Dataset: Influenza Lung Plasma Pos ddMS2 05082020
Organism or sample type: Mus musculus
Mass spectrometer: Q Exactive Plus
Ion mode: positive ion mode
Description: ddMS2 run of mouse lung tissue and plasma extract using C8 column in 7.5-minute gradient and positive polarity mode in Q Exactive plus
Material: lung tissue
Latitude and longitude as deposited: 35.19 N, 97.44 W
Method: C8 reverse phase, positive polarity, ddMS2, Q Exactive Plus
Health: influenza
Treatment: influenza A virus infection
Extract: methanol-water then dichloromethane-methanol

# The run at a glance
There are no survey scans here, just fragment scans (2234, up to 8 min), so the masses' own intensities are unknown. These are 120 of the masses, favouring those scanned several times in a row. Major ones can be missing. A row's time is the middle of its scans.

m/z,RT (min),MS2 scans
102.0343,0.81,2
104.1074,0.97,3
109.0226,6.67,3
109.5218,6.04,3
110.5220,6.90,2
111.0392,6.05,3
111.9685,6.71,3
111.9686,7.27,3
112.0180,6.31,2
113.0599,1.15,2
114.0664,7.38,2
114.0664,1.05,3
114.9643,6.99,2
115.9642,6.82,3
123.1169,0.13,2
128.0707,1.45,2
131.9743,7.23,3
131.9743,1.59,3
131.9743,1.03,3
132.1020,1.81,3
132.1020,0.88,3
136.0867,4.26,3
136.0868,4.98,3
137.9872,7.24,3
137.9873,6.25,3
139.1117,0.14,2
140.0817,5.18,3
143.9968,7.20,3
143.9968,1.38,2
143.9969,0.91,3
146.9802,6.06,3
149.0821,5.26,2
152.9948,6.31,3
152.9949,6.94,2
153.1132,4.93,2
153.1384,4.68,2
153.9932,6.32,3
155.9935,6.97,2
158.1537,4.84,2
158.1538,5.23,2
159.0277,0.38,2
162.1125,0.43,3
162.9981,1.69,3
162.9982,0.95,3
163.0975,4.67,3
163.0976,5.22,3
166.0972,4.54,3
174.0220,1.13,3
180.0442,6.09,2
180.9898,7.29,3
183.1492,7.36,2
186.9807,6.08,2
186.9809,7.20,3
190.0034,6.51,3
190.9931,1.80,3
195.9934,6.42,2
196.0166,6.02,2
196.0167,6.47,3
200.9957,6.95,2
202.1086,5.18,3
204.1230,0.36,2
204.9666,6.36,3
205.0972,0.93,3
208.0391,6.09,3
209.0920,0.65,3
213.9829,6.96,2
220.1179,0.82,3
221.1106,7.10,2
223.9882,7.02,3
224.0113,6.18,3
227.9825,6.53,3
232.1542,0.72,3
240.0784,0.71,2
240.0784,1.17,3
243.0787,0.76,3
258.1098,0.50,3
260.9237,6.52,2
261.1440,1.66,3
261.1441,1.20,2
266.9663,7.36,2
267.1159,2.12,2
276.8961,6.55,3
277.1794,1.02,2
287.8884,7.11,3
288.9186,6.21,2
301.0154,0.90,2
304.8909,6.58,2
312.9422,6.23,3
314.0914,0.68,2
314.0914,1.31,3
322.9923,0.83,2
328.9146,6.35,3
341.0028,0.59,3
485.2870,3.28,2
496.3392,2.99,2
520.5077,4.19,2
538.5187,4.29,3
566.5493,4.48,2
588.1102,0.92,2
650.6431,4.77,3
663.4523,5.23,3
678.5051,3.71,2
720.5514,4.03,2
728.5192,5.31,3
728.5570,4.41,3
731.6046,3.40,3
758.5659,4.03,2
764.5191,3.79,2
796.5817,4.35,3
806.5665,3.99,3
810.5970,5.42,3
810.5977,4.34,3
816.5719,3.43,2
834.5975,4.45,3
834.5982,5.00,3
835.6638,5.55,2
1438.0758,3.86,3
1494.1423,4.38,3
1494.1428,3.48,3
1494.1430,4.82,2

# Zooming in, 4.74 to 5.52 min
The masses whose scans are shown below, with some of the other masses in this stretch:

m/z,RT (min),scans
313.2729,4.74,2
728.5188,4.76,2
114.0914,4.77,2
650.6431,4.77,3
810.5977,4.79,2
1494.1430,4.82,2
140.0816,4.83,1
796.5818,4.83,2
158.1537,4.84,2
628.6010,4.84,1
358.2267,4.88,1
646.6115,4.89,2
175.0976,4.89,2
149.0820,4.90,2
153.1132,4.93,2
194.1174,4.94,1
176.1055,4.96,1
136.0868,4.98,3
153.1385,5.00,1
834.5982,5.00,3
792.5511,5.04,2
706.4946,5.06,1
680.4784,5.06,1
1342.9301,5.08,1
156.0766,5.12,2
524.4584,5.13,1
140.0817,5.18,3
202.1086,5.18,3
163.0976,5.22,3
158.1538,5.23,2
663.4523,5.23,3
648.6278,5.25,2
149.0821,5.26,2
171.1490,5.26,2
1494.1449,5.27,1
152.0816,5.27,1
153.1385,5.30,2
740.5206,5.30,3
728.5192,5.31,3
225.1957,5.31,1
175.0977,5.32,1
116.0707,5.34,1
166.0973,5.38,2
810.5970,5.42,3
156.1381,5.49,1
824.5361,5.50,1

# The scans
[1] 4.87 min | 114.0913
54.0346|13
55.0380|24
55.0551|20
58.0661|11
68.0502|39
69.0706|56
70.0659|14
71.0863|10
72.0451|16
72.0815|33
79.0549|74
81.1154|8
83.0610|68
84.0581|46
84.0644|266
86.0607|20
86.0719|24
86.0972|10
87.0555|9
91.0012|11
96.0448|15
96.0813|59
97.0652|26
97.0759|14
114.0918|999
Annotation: Ion formula C6H12NO+; adduct and structure open.

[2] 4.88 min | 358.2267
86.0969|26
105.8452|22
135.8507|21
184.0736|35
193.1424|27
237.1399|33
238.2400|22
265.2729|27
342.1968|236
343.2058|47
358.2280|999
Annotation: [M]+ of C24H28N3; best candidate, uncertain: CNc1ccc(C(=C2C=CC(=[N+](C)C)C=C2)c2ccc(N(C)C)cc2)cc1.
Annotated peaks: m/z 86.0969 C5H12N+ | m/z 237.1399 C16H17N2+ | m/z 342.1968 C23H24N3+ (CH4 lost) | m/z 343.2058 C23H25N3+• | m/z 358.2280 C24H28N3+ precursor
Candidates for C24H28N3 [M]+, with the chance of each: CNc1ccc(C(=C2C=CC(=[N+](C)C)C=C2)c2ccc(N(C)C)cc2)cc1: 0.66 | not listed: 0.34

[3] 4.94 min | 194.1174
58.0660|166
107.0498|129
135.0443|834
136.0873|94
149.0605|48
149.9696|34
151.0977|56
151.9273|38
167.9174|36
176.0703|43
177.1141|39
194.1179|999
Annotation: Likely formula C11H16NO2 ([M]+, ion C11H16NO2+).
Annotated peaks: m/z 58.0660 C3H8N+ | m/z 107.0498 C7H7O+ (C4H9NO lost) | m/z 135.0443 C8H7O2+ (C3H9N lost) | m/z 149.0605 C9H9O2+ (C2H7N lost) | m/z 194.1179 C11H16NO2+ precursor
Candidates for C11H16NO2 [M]+, with the chance of each: (4-carboxyphenyl)methyl-trimethylazanium, C[N+](C)(C)Cc1ccc(C(=O)O)cc1: 0.57 | (3-carboxyphenyl)methyl-trimethylazanium, C[N+](C)(C)Cc1cccc(C(=O)O)c1: 0.06 | not listed: 0.37

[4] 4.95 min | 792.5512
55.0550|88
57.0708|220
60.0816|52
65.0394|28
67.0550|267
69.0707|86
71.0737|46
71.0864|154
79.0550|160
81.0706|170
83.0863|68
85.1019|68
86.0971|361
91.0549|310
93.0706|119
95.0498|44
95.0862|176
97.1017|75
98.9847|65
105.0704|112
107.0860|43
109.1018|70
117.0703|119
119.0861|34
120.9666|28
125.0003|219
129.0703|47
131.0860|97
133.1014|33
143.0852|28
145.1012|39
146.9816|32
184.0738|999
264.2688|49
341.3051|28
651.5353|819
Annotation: Ion formula probably C45H79NO8P+. Likely class: Glycerophospholipids.
Annotated peaks: m/z 55.0550 C4H7+ | m/z 57.0708 C4H9+ | m/z 60.0816 C3H10N+ | m/z 67.0550 C5H7+ | m/z 69.0707 C5H9+ | m/z 71.0864 C5H11+ | m/z 79.0550 C6H7+ | m/z 81.0706 C6H9+ | m/z 83.0863 C6H11+ | m/z 85.1019 C6H13+ | m/z 86.0971 C5H12N+ | m/z 91.0549 C7H7+ | m/z 93.0706 C7H9+ | m/z 95.0498 C6H7O+ | m/z 95.0862 C7H11+ | m/z 97.1017 C7H13+ | m/z 98.9847 H4O4P+ | m/z 105.0704 C8H9+ | m/z 107.0860 C8H11+ | m/z 109.1018 C8H13+ | m/z 117.0703 C9H9+ | m/z 125.0003 C2H6O4P+ | m/z 129.0703 C10H9+ | m/z 131.0860 C10H11+ | m/z 184.0738 C5H15NO4P+ | m/z 264.2688 C18H34N+

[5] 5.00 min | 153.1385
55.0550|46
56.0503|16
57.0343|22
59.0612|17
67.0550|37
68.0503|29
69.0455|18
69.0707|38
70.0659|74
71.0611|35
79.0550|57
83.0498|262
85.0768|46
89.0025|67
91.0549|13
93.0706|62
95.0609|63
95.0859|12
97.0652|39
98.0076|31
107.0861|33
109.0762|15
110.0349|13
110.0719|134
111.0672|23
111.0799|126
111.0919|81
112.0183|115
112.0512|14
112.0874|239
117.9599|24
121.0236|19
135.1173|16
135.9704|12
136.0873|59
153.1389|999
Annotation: Ion formula probably C9H17N2+. A better scan would help confirm this.

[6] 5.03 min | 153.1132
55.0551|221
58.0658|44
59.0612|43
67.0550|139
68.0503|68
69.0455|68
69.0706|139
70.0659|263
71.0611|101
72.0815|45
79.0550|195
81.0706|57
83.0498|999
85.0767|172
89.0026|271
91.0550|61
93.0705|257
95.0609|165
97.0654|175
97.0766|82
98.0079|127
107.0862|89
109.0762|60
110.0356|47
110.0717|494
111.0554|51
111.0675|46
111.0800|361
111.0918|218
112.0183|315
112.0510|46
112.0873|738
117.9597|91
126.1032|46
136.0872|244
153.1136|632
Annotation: Ion formula C7H13N4+; adduct and structure open.
Annotated peaks: m/z 55.0551 C4H7+ (C3H6N4 lost) | m/z 58.0658 C3H8N+ (C4H5N3 lost) | m/z 59.0612 C2H7N2+ (C5H6N2 lost) | m/z 67.0550 C5H7+ (C2H6N4 lost) | m/z 68.0503 C4H6N+ (C3H7N3 lost) | m/z 69.0455 C3H5N2+ (C4H8N2 lost) | m/z 69.0706 C5H9+ (C2H4N4 lost) | m/z 70.0659 C4H8N+ (C3H5N3 lost) | m/z 71.0611 C3H7N2+ (C4H6N2 lost) | m/z 72.0815 C4H10N+ (C3H3N3 lost) | m/z 85.0767 C4H9N2+ (C3H4N2 lost) | m/z 95.0609 C5H7N2+ (C2H6N2 lost) | m/z 97.0766 C5H9N2+ (C2H4N2 lost) | m/z 109.0762 C6H9N2+ (CH4N2 lost) | m/z 110.0717 C5H8N3+ (C2H5N lost) | m/z 111.0675 C4H7N4+ (C3H6 lost) | m/z 111.0918 C6H11N2+ (CH2N2 lost) | m/z 112.0873 C5H10N3+ (C2H3N lost) | m/z 126.1032 C6H12N3+ (HCN lost) | m/z 136.0872 C7H10N3+ (NH3 lost) | m/z 153.1136 C7H13N4+ precursor

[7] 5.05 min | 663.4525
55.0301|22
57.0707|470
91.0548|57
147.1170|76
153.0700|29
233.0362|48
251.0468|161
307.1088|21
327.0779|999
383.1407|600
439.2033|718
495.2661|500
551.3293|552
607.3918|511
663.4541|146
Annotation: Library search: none. No confident formula. Mass differences fit C4H8 to 607.3918. Small ions: 147.1170 C11H15+, 91.0548 C7H7+, 57.0707 C4H9+.

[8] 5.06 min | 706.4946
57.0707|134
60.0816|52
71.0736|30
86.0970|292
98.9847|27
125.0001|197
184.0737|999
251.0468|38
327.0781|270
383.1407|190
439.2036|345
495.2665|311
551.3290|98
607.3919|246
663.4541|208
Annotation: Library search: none. No confident formula. Small ions: 86.0970 C5H12N+, 60.0816 C3H10N+, 57.0707 C4H9+.

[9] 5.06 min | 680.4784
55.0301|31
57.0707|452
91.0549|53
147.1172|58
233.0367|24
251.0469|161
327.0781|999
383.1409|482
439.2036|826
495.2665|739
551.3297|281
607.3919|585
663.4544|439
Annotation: [M+NH4]+ of C42H63O4P, probably Tris(2,4-di-tert-butylphenyl)phosphate, CC(C)(C)c1ccc(OP(=O)(Oc2ccc(C(C)(C)C)cc2C(C)(C)C)Oc2ccc(C(C)(C)C)cc2C(C)(C)C)c(C(C)(C)C)c1. Likely class: Organic phosphoric acids and derivatives.
Annotated peaks: m/z 57.0707 C4H9+ from *C(C)(C)C | m/z 91.0549 C7H7+ | m/z 147.1172 C11H15+ | m/z 251.0469 C12H12O4P+ | m/z 327.0781 C18H16O4P+ | m/z 383.1409 C22H24O4P+ | m/z 439.2036 C26H32O4P+ | m/z 495.2665 C30H40O4P+ | m/z 551.3297 C34H48O4P+ | m/z 607.3919 C38H56O4P+ (C4H11N lost) | m/z 663.4544 C42H64O4P+ (NH3 lost)
Candidates for C42H63O4P [M+NH4]+, with the chance of each: Tris(2,4-di-tert-butylphenyl)phosphate, CC(C)(C)c1ccc(OP(=O)(Oc2ccc(C(C)(C)C)cc2C(C)(C)C)Oc2ccc(C(C)(C)C)cc2C(C)(C)C)c(C(C)(C)C)c1: 0.71 | not listed: 0.29

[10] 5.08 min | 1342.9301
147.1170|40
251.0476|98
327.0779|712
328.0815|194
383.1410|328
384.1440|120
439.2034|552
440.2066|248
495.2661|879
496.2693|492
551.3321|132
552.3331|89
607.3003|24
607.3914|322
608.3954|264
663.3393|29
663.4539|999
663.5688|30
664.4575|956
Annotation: Ion formula probably C84H130NO8P2+. Another ion of the same compound would help confirm this.

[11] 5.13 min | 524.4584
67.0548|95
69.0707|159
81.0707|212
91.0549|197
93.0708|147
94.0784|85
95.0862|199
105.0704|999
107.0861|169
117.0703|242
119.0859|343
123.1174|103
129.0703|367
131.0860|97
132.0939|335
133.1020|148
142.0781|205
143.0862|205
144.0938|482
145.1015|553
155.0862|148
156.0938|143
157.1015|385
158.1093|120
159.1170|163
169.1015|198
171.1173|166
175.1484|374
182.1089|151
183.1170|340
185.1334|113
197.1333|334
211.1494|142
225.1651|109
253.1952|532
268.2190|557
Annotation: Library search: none. Tentative formulas, best first: C32H63NO2P+, score 0.11. Small ions: 171.1173 C13H15+, 169.1015 C13H13+, 159.1170 C12H15+, 157.1015 C12H13+, 155.0862 C12H11+, 145.1015 C11H13+, 143.0862 C11H11+, 133.1020 C10H13+, 131.0860 C10H11+, 129.0703 C10H9+, 123.1174 C9H15+, 119.0859 C9H11+, 117.0703 C9H9+, 107.0861 C8H11+, 105.0704 C8H9+, 95.0862 C7H11+, 93.0708 C7H9+, 91.0549 C7H7+, 81.0707 C6H9+, 69.0707 C5H9+, 67.0548 C5H7+.

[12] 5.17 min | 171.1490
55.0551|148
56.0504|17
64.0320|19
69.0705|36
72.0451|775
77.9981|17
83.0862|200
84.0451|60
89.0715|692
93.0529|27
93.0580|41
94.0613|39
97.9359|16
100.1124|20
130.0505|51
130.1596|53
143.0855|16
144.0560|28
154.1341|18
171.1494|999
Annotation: Likely formula C9H18N2O ([M+H]+, ion C9H19N2O+).
Annotated peaks: m/z 55.0551 C4H7+ | m/z 69.0705 C5H9+ | m/z 72.0451 C3H6NO+ (C6H13N lost) | m/z 83.0862 C6H11+ (C3H8N2O lost) | m/z 84.0451 C4H6NO+ (C5H13N lost) | m/z 89.0715 C3H9N2O+ (C6H10 lost) | m/z 171.1494 C9H19N2O+ precursor
Candidates for C9H18N2O [M+H]+, with the chance of each: 3-Cyclohexyl-1,1-dimethylurea, CN(C)C(=O)NC1CCCCC1: 0.27 | not listed: 0.73

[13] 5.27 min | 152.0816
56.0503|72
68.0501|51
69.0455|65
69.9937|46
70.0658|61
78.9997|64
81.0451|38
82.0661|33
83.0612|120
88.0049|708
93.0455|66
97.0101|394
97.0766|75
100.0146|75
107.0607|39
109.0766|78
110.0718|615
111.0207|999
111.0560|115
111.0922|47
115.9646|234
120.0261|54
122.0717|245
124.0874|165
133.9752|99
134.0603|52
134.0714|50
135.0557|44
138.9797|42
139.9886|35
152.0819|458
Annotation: Ion formula C7H10N3O+; adduct and structure open. A better scan would help confirm this.

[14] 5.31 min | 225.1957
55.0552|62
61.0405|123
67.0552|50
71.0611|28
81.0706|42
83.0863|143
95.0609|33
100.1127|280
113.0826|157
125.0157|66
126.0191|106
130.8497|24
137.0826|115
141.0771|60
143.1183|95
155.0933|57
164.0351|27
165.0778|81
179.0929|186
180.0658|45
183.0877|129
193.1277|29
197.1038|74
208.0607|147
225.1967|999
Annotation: Best structure, with high confidence: Dicyclohexylurea, O=C(NC1CCCCC1)NC1CCCCC1 (C13H24N2O, [M+H]+).

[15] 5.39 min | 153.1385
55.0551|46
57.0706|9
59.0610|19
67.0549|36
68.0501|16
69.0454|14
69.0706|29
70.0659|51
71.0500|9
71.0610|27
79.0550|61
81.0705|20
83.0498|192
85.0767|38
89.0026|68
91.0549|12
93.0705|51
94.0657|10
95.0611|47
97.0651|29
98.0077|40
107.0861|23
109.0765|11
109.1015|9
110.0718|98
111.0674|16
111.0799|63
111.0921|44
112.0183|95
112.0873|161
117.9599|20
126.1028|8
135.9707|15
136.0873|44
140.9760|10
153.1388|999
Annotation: Ion formula probably C9H17N2+. A better scan would help confirm this.

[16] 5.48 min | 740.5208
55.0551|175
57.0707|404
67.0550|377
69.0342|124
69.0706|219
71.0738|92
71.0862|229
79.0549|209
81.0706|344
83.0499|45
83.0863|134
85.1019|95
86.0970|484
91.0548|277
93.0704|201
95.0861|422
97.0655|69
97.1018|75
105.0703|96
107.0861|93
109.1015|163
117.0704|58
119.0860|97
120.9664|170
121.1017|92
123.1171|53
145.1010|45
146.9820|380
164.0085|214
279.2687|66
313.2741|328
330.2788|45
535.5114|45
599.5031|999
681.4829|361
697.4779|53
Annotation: Ion formula probably C41H75NO8P+. Likely class: Glycerophospholipids.
Annotated peaks: m/z 55.0551 C4H7+ | m/z 57.0707 C4H9+ | m/z 67.0550 C5H7+ | m/z 69.0342 C4H5O+ | m/z 69.0706 C5H9+ | m/z 71.0862 C5H11+ | m/z 79.0549 C6H7+ | m/z 81.0706 C6H9+ | m/z 83.0499 C5H7O+ | m/z 83.0863 C6H11+ | m/z 85.1019 C6H13+ | m/z 86.0970 C5H12N+ | m/z 91.0548 C7H7+ | m/z 93.0704 C7H9+ | m/z 95.0861 C7H11+ | m/z 97.0655 C6H9O+ | m/z 97.1018 C7H13+ | m/z 105.0703 C8H9+ | m/z 107.0861 C8H11+ | m/z 109.1015 C8H13+ | m/z 117.0704 C9H9+ | m/z 119.0860 C9H11+ | m/z 121.1017 C9H13+ | m/z 123.1171 C9H15+ | m/z 145.1010 C11H13+ | m/z 279.2687 C19H35O+ | m/z 313.2741 C19H37O3+ | m/z 535.5114 C35H67O3+

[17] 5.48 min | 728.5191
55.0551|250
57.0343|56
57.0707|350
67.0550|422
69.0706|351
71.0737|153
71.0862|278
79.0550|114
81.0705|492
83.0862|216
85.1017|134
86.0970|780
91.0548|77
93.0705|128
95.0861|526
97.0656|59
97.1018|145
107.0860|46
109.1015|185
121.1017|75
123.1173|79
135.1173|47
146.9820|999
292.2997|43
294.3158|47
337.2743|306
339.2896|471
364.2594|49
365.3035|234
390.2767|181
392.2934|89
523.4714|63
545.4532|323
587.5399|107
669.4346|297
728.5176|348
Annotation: Likely formula C38H76NO8P ([M+Na]+, ion C38H76NNaO8P+). Likely class: Glycerophospholipids.
Annotated peaks: m/z 55.0551 C4H7+ | m/z 57.0343 C3H5O+ | m/z 57.0707 C4H9+ | m/z 67.0550 C5H7+ | m/z 69.0706 C5H9+ | m/z 71.0862 C5H11+ | m/z 79.0550 C6H7+ | m/z 81.0705 C6H9+ | m/z 83.0862 C6H11+ | m/z 85.1017 C6H13+ | m/z 86.0970 C5H12N+ | m/z 91.0548 C7H7+ | m/z 93.0705 C7H9+ | m/z 95.0861 C7H11+ | m/z 97.0656 C6H9O+ | m/z 97.1018 C7H13+ | m/z 107.0860 C8H11+ | m/z 109.1015 C8H13+ | m/z 121.1017 C9H13+ | m/z 123.1173 C9H15+ | m/z 135.1173 C10H15+ | m/z 146.9820 C2H5NaO4P+ | m/z 292.2997 C18H39NNa+ | m/z 294.3158 C20H40N+ | m/z 365.3035 C21H42NaO3+ | m/z 523.4714 C31H64NaO4+ | m/z 587.5399 C37H72NaO3+ | m/z 728.5176 C38H76NNaO8P+ precursor

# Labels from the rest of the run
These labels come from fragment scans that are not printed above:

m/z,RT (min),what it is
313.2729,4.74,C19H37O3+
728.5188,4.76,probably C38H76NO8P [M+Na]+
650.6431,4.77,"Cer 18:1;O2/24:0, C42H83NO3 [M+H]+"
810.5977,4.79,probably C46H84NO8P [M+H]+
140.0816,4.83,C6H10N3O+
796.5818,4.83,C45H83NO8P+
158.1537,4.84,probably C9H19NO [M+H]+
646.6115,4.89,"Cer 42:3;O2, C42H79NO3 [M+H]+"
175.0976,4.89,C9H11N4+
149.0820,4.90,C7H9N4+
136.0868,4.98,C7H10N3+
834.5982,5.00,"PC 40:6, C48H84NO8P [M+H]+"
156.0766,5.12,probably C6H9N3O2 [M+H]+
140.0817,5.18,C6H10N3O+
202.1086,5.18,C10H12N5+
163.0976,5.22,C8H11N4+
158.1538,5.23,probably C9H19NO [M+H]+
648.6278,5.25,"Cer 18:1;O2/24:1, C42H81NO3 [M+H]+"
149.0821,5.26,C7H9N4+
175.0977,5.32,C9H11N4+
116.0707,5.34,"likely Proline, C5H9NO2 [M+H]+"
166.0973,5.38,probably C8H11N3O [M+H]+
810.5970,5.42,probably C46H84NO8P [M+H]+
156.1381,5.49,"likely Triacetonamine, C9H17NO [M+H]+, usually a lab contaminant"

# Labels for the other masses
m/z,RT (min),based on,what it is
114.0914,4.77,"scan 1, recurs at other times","probably C6H12NO+ (perhaps background, or a peak's tail)"
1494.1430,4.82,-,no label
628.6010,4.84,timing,probably [M+H-H2O]+ of the molecule that gives 646.6115 (Cer 42:3;O2)
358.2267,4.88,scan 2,"tentatively CNc1ccc(C(=C2C=CC(=[N+](C)C)C=C2)c2ccc(N(C)C)cc2)cc1, C24H28N3 [M]+, usually a lab contaminant"
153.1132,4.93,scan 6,C7H13N4+
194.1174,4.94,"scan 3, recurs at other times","probably C11H16NO2 [M]+ (perhaps background, or a peak's tail)"
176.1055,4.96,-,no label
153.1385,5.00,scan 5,tentatively C9H17N2+
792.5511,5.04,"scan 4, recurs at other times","tentatively C45H79NO8P+ (perhaps background, or a peak's tail)"
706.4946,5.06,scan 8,no label
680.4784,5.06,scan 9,"likely Tris(2,4-di-tert-butylphenyl)phosphate, C42H63O4P [M+NH4]+, usually a lab contaminant"
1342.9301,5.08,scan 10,tentatively C84H130NO8P2+
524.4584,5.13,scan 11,no label
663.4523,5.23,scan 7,no label
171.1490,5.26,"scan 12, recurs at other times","probably C9H18N2O [M+H]+ (perhaps background, or a peak's tail)"
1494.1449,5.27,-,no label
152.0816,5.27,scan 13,probably C7H10N3O+
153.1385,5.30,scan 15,tentatively C9H17N2+
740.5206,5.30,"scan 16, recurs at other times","tentatively C41H75NO8P+ (perhaps background, or a peak's tail)"
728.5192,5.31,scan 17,probably C38H76NO8P [M+Na]+
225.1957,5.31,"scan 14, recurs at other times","likely Dicyclohexylurea, C13H24N2O [M+H]+, usually a lab contaminant (perhaps background, or a peak's tail)"
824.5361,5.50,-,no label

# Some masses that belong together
- At 4.89 min, 2 masses probably come from one molecule, Cer 42:3;O2 (C42H79NO3): 646.6115 [M+H]+ and 628.6010 [M+H-H2O]+.